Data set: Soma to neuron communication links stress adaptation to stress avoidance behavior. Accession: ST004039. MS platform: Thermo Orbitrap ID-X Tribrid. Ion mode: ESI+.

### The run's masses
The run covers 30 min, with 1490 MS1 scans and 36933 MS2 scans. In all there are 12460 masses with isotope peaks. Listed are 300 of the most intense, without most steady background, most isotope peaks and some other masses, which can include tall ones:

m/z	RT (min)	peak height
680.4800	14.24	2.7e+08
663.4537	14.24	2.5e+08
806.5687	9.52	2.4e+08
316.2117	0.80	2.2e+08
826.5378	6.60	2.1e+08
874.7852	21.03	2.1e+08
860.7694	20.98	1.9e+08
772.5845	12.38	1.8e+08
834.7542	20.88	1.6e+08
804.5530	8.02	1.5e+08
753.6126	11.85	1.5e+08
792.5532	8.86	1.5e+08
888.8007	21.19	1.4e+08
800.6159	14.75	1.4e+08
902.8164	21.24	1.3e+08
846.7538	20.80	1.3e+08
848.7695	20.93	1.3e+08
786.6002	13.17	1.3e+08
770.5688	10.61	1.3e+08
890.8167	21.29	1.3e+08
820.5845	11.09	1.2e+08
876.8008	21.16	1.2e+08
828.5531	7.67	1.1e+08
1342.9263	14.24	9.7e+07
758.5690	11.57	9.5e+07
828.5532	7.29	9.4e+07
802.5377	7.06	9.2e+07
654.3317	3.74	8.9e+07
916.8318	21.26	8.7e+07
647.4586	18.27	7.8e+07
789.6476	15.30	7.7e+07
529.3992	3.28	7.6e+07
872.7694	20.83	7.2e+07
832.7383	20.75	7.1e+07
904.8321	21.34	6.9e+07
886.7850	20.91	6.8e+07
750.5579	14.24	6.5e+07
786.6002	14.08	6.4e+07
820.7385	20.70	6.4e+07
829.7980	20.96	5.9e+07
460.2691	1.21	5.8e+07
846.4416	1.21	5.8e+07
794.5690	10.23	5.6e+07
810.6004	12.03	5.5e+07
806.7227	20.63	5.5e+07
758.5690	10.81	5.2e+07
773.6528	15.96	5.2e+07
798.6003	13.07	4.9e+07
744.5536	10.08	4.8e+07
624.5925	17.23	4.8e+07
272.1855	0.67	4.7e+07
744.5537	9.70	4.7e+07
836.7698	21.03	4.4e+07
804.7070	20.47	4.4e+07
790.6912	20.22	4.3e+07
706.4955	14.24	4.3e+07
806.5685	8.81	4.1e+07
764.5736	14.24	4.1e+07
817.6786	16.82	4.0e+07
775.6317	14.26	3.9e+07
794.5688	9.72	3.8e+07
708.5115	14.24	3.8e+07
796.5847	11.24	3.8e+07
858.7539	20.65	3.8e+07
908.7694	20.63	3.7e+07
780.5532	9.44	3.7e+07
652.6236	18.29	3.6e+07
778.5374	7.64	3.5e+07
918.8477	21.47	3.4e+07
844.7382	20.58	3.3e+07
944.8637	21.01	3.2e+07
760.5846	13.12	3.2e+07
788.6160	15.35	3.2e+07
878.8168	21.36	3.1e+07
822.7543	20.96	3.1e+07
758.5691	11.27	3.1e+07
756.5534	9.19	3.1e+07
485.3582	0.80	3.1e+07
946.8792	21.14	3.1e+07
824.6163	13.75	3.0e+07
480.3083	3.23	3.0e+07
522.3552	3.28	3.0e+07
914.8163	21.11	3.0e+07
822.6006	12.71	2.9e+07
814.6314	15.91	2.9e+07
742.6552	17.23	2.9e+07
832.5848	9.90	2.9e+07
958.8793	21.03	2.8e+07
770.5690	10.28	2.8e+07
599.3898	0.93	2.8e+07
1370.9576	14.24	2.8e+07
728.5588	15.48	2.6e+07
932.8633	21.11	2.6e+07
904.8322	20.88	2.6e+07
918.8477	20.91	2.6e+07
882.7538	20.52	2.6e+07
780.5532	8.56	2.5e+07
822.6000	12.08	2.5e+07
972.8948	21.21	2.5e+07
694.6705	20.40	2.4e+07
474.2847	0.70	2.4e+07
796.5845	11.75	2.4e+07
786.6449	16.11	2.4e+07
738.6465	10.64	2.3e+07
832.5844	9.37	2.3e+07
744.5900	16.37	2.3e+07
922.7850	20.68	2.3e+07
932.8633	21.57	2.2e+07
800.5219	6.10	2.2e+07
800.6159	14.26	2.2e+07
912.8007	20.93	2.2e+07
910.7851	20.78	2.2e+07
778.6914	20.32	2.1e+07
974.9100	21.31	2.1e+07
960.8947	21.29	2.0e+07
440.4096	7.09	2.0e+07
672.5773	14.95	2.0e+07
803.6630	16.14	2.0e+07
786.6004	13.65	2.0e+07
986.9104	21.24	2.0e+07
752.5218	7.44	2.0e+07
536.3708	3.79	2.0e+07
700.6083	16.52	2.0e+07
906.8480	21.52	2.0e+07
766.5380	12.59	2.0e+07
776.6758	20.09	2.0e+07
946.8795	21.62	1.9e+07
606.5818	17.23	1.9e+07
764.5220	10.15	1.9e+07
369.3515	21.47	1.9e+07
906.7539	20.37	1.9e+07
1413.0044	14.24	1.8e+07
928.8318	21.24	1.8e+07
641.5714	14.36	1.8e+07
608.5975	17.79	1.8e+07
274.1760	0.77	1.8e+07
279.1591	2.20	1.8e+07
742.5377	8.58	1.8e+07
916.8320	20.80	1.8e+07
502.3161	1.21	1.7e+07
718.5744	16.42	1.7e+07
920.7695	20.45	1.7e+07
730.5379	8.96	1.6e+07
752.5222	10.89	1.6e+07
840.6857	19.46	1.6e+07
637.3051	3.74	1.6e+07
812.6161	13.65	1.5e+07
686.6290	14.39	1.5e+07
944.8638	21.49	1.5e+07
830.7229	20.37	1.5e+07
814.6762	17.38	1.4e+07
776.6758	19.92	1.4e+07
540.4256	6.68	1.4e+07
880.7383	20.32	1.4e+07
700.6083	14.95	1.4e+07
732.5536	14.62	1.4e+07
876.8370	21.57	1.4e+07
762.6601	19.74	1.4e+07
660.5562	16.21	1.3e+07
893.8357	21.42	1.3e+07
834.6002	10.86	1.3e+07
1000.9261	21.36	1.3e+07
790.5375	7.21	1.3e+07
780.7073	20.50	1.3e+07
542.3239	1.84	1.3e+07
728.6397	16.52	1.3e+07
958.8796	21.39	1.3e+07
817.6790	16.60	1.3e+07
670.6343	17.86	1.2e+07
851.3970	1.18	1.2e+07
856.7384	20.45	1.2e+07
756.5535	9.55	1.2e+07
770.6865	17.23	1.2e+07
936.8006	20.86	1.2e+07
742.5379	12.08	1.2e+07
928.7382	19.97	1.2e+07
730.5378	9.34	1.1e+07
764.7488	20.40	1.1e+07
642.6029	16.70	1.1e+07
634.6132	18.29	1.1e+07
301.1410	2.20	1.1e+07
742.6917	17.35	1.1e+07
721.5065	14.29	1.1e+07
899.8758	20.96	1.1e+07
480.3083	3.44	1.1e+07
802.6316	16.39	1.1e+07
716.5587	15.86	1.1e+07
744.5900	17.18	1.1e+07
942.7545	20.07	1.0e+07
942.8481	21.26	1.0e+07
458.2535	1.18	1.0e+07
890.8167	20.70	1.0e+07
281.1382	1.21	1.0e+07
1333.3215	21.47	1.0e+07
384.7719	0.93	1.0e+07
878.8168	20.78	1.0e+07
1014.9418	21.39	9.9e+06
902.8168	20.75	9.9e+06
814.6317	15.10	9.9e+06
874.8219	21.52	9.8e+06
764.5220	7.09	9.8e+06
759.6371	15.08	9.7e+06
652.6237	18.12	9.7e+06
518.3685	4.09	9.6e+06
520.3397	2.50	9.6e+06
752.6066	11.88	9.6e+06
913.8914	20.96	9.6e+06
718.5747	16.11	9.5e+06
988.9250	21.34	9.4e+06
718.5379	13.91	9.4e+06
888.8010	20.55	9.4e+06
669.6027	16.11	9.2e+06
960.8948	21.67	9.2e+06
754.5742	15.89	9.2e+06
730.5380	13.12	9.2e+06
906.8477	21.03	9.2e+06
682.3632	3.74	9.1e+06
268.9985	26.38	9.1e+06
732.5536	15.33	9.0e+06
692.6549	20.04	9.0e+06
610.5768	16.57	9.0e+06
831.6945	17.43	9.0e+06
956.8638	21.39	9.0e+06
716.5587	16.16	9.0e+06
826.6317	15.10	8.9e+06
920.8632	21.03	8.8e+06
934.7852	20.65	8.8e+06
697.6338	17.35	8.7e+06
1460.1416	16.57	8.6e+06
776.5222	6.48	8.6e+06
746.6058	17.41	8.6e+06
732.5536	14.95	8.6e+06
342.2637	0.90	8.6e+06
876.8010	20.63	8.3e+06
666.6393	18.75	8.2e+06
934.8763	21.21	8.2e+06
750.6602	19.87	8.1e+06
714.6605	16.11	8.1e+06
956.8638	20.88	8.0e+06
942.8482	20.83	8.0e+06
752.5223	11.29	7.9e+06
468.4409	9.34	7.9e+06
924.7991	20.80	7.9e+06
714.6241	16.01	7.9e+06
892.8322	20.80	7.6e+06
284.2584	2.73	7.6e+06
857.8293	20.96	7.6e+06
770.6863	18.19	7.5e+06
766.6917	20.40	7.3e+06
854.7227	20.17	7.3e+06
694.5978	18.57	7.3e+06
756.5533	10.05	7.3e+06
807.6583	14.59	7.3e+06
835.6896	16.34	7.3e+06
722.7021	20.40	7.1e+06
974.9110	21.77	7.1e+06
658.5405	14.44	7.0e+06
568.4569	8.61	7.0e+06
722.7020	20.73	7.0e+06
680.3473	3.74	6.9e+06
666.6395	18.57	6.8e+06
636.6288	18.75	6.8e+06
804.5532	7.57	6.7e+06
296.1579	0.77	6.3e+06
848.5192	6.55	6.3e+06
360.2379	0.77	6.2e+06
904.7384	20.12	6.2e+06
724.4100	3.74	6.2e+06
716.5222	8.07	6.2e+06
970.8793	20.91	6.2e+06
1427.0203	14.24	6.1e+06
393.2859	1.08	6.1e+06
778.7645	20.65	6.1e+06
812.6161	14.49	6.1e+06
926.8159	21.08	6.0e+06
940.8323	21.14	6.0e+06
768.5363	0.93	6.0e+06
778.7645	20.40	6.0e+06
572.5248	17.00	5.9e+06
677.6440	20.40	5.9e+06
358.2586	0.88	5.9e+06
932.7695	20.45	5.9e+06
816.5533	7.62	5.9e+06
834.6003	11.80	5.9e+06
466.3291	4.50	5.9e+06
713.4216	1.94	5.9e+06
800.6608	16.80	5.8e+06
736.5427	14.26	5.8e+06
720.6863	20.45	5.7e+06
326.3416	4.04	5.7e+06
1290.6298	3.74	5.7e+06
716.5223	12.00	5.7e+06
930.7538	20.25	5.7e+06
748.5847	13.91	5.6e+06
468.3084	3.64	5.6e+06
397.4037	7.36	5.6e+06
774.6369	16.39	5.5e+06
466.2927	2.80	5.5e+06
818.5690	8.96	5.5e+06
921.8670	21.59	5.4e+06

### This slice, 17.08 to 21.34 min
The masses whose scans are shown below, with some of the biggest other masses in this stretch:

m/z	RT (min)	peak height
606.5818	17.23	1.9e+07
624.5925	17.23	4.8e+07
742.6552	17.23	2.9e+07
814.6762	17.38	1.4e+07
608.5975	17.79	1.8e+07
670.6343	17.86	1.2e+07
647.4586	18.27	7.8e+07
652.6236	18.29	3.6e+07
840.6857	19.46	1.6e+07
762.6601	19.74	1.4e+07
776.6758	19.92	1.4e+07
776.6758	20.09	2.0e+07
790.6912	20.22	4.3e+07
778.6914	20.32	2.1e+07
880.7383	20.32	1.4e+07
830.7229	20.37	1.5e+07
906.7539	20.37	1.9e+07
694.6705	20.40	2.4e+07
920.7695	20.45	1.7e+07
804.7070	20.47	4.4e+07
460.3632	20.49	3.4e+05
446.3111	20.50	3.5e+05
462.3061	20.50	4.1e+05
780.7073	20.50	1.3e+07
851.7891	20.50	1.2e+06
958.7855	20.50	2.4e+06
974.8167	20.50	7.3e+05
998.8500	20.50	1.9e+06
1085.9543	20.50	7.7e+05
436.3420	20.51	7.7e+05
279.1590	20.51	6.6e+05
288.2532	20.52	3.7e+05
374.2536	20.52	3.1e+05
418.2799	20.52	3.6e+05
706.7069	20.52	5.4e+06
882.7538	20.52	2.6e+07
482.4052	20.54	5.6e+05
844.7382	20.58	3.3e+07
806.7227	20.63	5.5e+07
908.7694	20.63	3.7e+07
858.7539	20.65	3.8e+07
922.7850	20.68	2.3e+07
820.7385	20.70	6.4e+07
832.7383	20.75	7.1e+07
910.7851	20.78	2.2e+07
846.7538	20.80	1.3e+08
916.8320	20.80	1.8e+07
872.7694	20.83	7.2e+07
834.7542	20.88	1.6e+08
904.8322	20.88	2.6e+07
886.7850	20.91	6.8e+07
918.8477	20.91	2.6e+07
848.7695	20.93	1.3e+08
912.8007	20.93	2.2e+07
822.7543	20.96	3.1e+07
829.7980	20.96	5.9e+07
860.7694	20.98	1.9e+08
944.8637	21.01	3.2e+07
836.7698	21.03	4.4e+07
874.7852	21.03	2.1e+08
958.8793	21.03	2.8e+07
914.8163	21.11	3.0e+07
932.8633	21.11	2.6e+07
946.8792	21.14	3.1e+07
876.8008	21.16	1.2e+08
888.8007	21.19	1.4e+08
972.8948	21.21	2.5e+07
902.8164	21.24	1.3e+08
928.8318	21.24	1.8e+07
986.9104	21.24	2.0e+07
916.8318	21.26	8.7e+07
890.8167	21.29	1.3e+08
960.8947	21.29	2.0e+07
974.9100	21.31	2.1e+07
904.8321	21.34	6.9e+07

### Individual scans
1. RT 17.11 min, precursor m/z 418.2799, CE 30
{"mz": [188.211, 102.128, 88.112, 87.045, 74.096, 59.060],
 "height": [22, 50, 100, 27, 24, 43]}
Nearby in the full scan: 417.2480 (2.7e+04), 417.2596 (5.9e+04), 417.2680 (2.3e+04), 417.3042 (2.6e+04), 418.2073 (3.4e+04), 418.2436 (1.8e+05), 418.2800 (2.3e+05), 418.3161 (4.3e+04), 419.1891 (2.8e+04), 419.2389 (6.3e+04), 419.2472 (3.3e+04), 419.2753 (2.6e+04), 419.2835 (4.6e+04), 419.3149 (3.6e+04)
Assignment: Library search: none. No formula scored well. Small ions: 102.128 C6H16N+, 88.112 C5H14N+, 74.096 C4H12N+, 59.060 C2H7N2+. The spectrum may be mixed.

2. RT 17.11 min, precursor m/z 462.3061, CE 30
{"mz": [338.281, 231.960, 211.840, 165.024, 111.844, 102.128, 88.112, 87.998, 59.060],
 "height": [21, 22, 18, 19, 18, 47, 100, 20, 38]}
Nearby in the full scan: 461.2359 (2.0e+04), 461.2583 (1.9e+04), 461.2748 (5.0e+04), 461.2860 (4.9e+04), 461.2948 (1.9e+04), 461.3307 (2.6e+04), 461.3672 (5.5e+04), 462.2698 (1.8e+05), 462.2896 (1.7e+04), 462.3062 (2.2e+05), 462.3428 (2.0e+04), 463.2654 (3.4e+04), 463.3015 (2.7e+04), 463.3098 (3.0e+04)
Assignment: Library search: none. No formula scored well. Small ions: 102.128 C6H16N+, 88.112 C5H14N+, 59.060 C2H7N2+. The spectrum may be mixed.

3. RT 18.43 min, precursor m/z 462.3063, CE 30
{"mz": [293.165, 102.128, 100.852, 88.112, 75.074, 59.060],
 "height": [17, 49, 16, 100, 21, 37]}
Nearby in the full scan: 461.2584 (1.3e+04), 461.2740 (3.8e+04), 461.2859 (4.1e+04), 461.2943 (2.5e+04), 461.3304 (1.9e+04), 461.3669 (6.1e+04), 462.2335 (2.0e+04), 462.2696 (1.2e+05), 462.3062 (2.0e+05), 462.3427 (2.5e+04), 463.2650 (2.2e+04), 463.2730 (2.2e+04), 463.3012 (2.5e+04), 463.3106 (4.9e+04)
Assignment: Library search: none. No formula scored well. Small ions: 102.128 C6H16N+, 88.112 C5H14N+, 59.060 C2H7N2+. The spectrum may be mixed.

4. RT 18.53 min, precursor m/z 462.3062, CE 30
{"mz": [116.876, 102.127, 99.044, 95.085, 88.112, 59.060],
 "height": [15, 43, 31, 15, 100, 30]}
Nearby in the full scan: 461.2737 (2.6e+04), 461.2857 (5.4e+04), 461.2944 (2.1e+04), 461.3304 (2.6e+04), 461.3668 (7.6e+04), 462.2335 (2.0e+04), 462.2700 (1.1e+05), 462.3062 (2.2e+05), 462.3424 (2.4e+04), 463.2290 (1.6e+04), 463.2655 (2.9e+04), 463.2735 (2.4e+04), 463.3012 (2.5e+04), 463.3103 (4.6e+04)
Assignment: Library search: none. No formula scored well. Small ions: 102.127 C6H16N+, 99.044 C5H7O2+, 95.085 C7H11+, 88.112 C5H14N+, 59.060 C2H7N2+.

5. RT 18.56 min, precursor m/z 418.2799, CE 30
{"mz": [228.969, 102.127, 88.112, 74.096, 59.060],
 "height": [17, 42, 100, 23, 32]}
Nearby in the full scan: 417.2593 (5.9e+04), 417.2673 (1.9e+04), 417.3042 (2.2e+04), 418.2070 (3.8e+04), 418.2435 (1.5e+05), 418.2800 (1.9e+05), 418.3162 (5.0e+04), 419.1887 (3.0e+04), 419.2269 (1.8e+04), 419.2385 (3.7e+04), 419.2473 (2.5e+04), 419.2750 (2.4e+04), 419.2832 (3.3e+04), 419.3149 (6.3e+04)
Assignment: Best ion formula, uncertain: C21H40NO7+. This scan alone may not settle the call. The spectrum may be mixed.
Annotated peaks: 102.127: C6H16N+; 88.112: C5H14N+; 74.096: C4H12N+

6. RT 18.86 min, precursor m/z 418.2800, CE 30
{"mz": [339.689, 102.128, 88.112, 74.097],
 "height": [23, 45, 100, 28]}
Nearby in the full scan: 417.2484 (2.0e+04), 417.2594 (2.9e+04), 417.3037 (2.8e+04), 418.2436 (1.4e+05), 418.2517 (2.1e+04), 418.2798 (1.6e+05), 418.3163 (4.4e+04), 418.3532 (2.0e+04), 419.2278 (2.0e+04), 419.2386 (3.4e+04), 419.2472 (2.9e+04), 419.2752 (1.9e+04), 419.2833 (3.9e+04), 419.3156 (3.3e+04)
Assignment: Best ion formula, uncertain: C21H40NO7+. This scan alone may not settle the call. The spectrum may be mixed.
Annotated peaks: 102.128: C6H16N+; 88.112: C5H14N+; 74.097: C4H12N+

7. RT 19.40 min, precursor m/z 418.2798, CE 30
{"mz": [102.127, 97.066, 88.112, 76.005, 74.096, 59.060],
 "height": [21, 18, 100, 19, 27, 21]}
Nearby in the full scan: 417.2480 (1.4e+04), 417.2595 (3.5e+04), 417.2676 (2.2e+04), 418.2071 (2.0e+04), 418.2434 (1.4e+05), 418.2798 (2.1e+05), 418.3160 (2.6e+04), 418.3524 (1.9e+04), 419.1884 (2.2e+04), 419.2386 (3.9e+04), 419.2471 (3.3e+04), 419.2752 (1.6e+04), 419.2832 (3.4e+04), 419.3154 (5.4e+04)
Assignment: Best ion formula, uncertain: C21H40NO7+. This scan alone may not settle the call. The spectrum may be mixed.
Annotated peaks: 102.127: C6H16N+; 88.112: C5H14N+; 74.096: C4H12N+

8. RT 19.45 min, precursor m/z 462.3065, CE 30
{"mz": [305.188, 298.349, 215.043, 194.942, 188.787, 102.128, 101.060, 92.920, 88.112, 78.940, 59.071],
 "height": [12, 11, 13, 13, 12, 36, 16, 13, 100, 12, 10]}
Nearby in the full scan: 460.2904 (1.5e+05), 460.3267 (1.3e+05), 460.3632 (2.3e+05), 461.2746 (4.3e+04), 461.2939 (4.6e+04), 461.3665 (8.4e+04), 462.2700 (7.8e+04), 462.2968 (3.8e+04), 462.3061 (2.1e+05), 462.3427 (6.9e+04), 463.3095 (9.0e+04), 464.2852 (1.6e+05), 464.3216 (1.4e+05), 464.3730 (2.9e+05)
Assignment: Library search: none. Candidate ion formulas, none certain: C23H44NO8+ 0.12. Small ions: 102.128 C6H16N+, 88.112 C5H14N+.

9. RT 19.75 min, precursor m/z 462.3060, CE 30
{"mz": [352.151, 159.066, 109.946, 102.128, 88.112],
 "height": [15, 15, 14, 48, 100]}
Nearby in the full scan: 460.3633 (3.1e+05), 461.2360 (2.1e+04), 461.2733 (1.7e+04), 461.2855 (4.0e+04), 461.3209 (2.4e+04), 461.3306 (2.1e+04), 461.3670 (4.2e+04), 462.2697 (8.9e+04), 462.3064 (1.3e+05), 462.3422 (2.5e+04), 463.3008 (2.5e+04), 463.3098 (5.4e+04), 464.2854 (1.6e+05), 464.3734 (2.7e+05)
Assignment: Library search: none. Candidate ion formulas, none certain: C23H44NO8+ 0.37. Small ions: 102.128 C6H16N+, 88.112 C5H14N+.

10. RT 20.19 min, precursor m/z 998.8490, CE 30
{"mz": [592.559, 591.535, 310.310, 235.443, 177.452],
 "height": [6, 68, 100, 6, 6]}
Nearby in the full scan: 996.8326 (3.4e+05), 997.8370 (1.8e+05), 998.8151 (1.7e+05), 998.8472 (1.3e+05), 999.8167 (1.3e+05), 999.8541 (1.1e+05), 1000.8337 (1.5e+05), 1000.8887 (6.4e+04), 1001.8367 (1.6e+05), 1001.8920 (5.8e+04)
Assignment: Best ion formula, uncertain: C59H117NO8P+. The spectrum may be mixed.
Annotated peaks: 591.535: C38H71O4+; 310.310: C20H40NO+
Ranked candidates for C59H116NO8P [M+H]+: 0.10 CCCCCCC=CCCCCCCCCCC(=O)OC(COCCCCCCCCCCCCCCCCCC)COP(=O)(O)OCCNC(=O)CCCCCCCCCCCCCCCCC; 0.90 something else

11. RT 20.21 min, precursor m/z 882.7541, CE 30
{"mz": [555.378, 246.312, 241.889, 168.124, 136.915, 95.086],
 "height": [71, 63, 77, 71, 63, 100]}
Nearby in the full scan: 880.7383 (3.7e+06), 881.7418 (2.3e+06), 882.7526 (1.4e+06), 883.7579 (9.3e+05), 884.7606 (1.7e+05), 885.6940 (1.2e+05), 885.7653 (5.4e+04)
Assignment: Best ion formula, uncertain: C56H100NO6+. Some main peaks are unassigned, so the spectrum may be mixed.

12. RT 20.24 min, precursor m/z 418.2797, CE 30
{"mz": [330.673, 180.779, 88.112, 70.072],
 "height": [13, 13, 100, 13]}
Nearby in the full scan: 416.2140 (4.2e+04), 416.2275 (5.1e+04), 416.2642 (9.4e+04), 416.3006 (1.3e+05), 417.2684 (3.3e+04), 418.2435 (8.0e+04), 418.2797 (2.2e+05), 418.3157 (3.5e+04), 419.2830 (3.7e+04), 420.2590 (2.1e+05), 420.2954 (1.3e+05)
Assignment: Best ion formula, uncertain: C21H40NO7+. This scan alone may not settle the call.
Annotated peaks: 88.112: C5H14N+

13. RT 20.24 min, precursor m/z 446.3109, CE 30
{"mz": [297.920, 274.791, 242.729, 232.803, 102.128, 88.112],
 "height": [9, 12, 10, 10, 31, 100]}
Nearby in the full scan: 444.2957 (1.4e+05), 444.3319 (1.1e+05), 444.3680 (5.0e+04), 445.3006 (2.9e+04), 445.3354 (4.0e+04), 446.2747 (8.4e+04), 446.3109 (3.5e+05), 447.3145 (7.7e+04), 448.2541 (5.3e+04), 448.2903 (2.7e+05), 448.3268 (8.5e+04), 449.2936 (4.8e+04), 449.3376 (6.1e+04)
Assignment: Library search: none. Candidate ion formulas, none certain: C23H44NO7+ 0.51. If C23H44NO7+: fragment formulas: 102.128 C6H16N+, 88.112 C5H14N+.

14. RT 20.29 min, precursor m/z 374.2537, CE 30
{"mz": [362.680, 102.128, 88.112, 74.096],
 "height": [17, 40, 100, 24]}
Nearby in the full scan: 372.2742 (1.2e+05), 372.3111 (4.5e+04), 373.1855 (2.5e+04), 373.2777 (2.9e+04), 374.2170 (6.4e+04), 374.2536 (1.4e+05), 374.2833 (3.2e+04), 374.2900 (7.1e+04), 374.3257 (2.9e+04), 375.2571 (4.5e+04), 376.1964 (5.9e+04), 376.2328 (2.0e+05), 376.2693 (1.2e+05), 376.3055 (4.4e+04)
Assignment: Best ion formula, uncertain: C19H36NO6+. The spectrum may be mixed.
Annotated peaks: 102.128: C6H16N+; 88.112: C5H14N+; 74.096: C4H12N+

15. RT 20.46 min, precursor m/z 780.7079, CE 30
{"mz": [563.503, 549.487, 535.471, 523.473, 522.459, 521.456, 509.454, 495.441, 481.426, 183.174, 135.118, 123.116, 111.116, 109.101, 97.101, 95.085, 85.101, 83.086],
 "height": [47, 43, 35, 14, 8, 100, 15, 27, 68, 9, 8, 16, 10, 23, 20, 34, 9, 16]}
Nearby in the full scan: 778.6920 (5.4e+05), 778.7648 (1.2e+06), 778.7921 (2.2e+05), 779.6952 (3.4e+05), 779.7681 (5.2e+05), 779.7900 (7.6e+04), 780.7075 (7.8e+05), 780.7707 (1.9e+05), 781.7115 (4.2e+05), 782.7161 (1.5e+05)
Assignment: [M+NH4]+ of TG 45:1, C48H90O6 (rule-based lipid annotation).
Annotated peaks: 563.503: C36H67O4+; 549.487: C35H65O4+; 535.471: C34H63O4+; 523.473: C33H63O4+; 521.456: C33H61O4+; 509.454: C32H61O4+; 495.441: C31H59O4+; 481.426: C30H57O4+; 183.174: C12H23O+; 135.118: C10H15+; 123.116: C9H15+; 111.116: C8H15+; 109.101: C8H13+; 97.101: C7H13+; 95.085: C7H11+; 85.101: C6H13+; 83.086: C6H11+

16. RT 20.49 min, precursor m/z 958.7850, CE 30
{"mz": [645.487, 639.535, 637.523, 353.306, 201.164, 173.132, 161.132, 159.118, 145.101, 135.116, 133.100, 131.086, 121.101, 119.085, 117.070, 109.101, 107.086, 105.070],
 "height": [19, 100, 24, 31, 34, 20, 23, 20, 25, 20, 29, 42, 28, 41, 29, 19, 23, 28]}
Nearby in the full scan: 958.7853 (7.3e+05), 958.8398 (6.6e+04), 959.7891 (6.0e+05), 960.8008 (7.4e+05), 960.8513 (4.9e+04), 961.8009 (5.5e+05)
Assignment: Composition C62H104NO6+; not identified further. Likely class: Glycerolipids.
Annotated peaks: 645.487: C43H65O4+; 639.535: C42H71O4+; 353.306: C25H39N+•; 201.164: C15H21+; 173.132: C13H17+; 161.132: C12H17+; 145.101: C11H13+; 135.116: C10H15+; 133.100: C10H13+; 131.086: C10H11+; 121.101: C9H13+; 119.085: C9H11+; 117.070: C9H9+; 109.101: C8H13+; 107.086: C8H11+; 105.070: C8H9+

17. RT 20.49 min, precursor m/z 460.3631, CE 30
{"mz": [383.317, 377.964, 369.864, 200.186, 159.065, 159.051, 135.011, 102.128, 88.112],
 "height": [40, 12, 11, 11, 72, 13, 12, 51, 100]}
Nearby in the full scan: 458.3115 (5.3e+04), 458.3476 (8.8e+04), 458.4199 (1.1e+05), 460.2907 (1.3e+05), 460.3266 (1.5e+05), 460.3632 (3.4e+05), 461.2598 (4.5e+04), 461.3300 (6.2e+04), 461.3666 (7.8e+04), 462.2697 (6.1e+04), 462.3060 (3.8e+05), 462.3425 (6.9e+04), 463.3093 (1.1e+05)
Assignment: Composition C25H50NO6+; not identified further.
Annotated peaks: 159.065: C7H11O4+

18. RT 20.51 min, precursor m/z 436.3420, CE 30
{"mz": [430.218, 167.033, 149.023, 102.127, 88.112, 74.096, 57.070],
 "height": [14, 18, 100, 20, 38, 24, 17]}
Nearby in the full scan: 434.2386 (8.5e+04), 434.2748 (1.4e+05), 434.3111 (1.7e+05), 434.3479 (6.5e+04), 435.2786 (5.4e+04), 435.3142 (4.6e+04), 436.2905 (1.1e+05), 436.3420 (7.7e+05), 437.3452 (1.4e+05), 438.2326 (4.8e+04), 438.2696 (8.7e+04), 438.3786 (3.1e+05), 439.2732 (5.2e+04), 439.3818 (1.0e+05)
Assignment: Composition C26H46NO4+; not identified further. Likely class: Benzene and substituted derivatives.
Annotated peaks: 167.033: C8H7O4+; 149.023: C8H5O3+; 57.070: C4H9+

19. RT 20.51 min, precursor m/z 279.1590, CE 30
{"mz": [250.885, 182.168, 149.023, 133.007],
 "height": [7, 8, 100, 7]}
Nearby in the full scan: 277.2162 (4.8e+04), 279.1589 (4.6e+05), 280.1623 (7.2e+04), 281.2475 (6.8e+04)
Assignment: Composition C16H23O4+; not identified further. Likely class: Benzene and substituted derivatives.
Annotated peaks: 149.023: C8H5O3+ (loss of C8H18O)
Ranked candidates for C16H22O4 [M+H]+: 0.26 Dibutyl phthalate, CCCCOC(=O)c1ccccc1C(=O)OCCCC; 0.06 Octyl hydrogen phthalate, CCCCCCCCOC(=O)c1ccccc1C(=O)O; 0.05 Diisobutyl phthalate, CC(C)COC(=O)c1ccccc1C(=O)OCC(C)C; 0.04 MEHP, CCCCC(CC)COC(=O)c1ccccc1C(=O)O; 0.59 something else

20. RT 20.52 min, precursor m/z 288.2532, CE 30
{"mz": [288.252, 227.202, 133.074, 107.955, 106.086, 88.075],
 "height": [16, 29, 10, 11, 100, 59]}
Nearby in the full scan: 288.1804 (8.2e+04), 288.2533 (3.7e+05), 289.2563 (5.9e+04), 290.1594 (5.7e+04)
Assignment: Lauryl diethanolamide, CCCCCCCCCCCC(=O)N(CCO)CCO or a close isomer (C16H33NO3, [M+H]+). Likely class: Fatty Acyls.
Annotated peaks: 288.252: C16H34NO3+ precursor; 106.086: C4H12NO2+ (loss of C12H22O); 88.075: C4H10NO+
Ranked candidates for C16H33NO3 [M+H]+: 0.16 Lauryl diethanolamide, CCCCCCCCCCCC(=O)N(CCO)CCO; 0.84 something else

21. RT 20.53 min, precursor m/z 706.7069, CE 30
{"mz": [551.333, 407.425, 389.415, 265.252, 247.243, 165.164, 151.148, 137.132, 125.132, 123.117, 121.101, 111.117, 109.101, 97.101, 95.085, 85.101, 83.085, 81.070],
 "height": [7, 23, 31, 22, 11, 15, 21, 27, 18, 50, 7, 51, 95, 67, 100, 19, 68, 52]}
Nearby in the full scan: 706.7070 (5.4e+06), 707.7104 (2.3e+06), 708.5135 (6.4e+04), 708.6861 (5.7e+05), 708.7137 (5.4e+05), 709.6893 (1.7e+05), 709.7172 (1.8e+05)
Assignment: C46H92NO3+; most likely C46H88O3 as [M+NH4]+. No structure assigned.
Annotated peaks: 407.425: C28H55O+; 389.415: C28H53+; 265.252: C18H33O+; 165.164: C12H21+; 151.148: C11H19+; 137.132: C10H17+; 125.132: C9H17+; 123.117: C9H15+; 121.101: C9H13+; 111.117: C8H15+; 109.101: C8H13+; 97.101: C7H13+; 95.085: C7H11+; 85.101: C6H13+; 83.085: C6H11+; 81.070: C6H9+

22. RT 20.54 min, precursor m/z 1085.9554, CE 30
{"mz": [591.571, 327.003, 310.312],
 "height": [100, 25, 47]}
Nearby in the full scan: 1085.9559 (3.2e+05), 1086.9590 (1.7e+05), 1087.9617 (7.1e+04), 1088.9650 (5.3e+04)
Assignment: Best ion formula, uncertain: C64H130N2O8P+. Some main peaks are unassigned, so the spectrum may be mixed.

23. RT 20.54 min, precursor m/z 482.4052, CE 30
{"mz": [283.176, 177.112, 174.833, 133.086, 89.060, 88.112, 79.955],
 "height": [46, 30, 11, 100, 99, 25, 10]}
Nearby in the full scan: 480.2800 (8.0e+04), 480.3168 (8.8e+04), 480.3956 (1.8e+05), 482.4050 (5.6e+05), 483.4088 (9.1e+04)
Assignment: Composition C25H56NO7+; not identified further. Likely class: Organooxygen compounds.
Annotated peaks: 283.176: C12H27O7+ (loss of C13H29N)

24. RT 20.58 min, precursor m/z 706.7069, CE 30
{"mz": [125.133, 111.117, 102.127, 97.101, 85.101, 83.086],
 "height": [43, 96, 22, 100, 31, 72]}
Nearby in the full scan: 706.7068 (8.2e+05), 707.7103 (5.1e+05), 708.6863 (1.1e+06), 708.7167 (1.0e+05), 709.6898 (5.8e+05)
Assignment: Composition C46H92NO3+; not identified further.
Annotated peaks: 125.133: C9H17+; 111.117: C8H15+; 97.101: C7H13+; 85.101: C6H13+; 83.086: C6H11+

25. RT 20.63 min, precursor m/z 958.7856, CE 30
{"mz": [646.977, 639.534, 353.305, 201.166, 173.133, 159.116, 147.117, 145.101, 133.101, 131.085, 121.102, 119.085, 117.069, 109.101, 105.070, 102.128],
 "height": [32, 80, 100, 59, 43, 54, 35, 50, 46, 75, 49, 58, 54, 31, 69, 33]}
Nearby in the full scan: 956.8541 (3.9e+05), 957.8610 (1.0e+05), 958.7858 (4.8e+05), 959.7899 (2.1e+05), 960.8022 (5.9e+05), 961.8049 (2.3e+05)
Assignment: Composition C62H104NO6+; not identified further. Likely class: Glycerolipids.
Annotated peaks: 639.534: C42H71O4+; 353.305: C22H41O3+; 173.133: C13H17+; 159.116: C12H15+; 147.117: C11H15+; 145.101: C11H13+; 133.101: C10H13+; 131.085: C10H11+; 121.102: C9H13+; 119.085: C9H11+; 117.069: C9H9+; 109.101: C8H13+; 105.070: C8H9+

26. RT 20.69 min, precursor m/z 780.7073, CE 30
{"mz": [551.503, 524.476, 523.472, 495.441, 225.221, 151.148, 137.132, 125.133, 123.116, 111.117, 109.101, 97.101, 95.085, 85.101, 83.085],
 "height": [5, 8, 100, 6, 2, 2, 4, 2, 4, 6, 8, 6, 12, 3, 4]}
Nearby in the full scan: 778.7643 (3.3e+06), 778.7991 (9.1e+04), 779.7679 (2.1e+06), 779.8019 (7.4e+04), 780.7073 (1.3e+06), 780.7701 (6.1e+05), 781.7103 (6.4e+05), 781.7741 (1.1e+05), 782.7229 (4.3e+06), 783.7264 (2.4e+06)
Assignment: Best ion formula, uncertain: C48H94NO6+.
Annotated peaks: 551.503: C35H67O4+; 523.472: C33H63O4+; 495.441: C31H59O4+; 123.116: C9H15+; 111.117: C8H15+; 109.101: C8H13+; 97.101: C7H13+; 95.085: C7H11+; 83.085: C6H11+

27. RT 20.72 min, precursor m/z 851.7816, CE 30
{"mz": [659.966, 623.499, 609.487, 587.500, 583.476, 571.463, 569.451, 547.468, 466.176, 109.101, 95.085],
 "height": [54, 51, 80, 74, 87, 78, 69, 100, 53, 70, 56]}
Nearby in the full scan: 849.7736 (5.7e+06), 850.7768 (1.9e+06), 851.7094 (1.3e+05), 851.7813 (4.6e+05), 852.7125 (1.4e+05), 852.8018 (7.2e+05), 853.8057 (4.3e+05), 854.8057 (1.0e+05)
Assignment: Best ion formula, uncertain: C52H103N2O6+. Another ion of the same compound would help confirm this.

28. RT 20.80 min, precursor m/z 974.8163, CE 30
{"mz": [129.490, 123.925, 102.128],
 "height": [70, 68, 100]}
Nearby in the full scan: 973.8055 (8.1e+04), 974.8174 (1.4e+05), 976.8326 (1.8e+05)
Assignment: Composition C63H108NO6+; not identified further. This scan alone may not settle the call. Some main peaks are unassigned, so the spectrum may be mixed.

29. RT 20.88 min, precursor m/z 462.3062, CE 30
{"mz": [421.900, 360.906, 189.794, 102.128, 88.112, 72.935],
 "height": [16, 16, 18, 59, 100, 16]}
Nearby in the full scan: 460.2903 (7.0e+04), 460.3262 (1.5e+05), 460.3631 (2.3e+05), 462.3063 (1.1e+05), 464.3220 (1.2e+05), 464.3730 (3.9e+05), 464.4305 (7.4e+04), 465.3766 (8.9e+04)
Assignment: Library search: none. Candidate ion formulas, none certain: C23H44NO8+ 0.35. Small ions: 102.128 C6H16N+, 88.112 C5H14N+.

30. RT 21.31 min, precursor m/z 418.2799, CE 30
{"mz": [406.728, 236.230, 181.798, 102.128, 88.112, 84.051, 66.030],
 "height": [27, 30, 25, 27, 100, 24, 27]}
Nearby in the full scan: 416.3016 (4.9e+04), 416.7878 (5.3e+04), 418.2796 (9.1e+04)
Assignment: Best ion formula, uncertain: C21H40NO7+. Another ion of the same compound would help confirm this.

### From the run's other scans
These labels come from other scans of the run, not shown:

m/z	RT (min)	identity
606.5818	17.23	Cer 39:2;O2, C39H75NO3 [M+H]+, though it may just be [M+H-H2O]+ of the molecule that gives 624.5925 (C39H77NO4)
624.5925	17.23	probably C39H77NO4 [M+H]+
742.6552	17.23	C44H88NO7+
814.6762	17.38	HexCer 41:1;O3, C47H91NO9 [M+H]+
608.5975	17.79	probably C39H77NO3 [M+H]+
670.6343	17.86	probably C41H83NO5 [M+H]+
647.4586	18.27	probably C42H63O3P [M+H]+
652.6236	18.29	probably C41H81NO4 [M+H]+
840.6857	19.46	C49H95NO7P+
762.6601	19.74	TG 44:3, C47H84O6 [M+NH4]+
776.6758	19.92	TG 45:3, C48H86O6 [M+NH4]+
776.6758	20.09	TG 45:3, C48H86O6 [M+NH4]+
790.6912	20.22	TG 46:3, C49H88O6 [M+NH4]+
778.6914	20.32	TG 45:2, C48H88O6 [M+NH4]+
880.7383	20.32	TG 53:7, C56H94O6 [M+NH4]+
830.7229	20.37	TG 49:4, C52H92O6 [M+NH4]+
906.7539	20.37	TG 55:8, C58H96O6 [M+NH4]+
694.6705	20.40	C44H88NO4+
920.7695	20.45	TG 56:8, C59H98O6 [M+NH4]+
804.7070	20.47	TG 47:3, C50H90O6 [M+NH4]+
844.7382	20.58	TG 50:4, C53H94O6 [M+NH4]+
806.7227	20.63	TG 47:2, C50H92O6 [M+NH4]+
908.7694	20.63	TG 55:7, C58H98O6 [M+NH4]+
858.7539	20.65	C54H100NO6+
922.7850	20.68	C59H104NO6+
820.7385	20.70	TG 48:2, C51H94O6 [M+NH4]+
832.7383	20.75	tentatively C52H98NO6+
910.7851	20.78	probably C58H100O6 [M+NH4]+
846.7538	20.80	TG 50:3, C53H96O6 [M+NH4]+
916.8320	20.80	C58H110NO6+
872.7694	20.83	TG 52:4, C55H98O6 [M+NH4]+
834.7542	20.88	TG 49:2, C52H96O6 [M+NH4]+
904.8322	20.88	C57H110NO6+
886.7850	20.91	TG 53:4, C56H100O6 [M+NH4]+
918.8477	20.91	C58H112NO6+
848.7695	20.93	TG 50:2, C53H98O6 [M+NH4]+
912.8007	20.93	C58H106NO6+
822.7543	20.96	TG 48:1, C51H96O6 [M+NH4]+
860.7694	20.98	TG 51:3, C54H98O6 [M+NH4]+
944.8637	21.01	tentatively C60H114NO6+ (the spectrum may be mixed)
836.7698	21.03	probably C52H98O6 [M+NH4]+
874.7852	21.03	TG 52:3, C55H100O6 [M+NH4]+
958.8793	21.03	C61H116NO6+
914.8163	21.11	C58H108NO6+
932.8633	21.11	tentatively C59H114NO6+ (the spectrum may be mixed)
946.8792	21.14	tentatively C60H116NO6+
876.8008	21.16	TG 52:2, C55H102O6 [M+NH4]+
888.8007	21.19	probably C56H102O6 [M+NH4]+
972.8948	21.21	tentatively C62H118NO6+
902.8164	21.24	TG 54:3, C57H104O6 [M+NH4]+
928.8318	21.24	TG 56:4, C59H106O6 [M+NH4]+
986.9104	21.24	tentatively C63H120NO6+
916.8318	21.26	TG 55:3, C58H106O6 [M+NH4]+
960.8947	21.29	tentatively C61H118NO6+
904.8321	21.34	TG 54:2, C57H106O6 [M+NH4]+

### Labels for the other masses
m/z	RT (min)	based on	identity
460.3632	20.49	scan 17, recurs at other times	C25H50NO6+ (perhaps background, or a peak's tail)
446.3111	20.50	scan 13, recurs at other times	unknown (perhaps background, or a peak's tail)
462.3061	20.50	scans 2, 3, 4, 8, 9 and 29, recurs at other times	unknown (perhaps background, or a peak's tail)
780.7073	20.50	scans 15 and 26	TG 45:1, C48H90O6 [M+NH4]+
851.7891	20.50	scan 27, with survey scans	probably an isotope peak of 850.7853, and not the ion that its scan alone suggests
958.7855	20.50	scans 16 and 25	C62H104NO6+
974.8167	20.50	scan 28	probably C63H108NO6+ (the spectrum may be mixed)
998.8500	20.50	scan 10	tentatively C59H117NO8P+ (the spectrum may be mixed)
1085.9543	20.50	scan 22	tentatively C64H130N2O8P+ (the spectrum may be mixed)
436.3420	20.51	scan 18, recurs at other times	C26H46NO4+ (perhaps background, or a peak's tail)
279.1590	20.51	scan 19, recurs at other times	C16H23O4+ (perhaps background, or a peak's tail)
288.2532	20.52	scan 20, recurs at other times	Lauryl diethanolamide or an isomer, C16H33NO3 [M+H]+, usually a lab contaminant (perhaps background, or a peak's tail)
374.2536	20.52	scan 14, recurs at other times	tentatively C19H36NO6+ (the spectrum may be mixed) (perhaps background, or a peak's tail)
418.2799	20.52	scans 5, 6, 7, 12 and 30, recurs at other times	tentatively C21H40NO7+ (the spectrum may be mixed) (perhaps background, or a peak's tail)
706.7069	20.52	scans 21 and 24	probably C46H88O3 [M+NH4]+
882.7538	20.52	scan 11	tentatively C56H100NO6+ (the spectrum may be mixed)
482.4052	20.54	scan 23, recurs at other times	C25H56NO7+ (perhaps background, or a peak's tail)
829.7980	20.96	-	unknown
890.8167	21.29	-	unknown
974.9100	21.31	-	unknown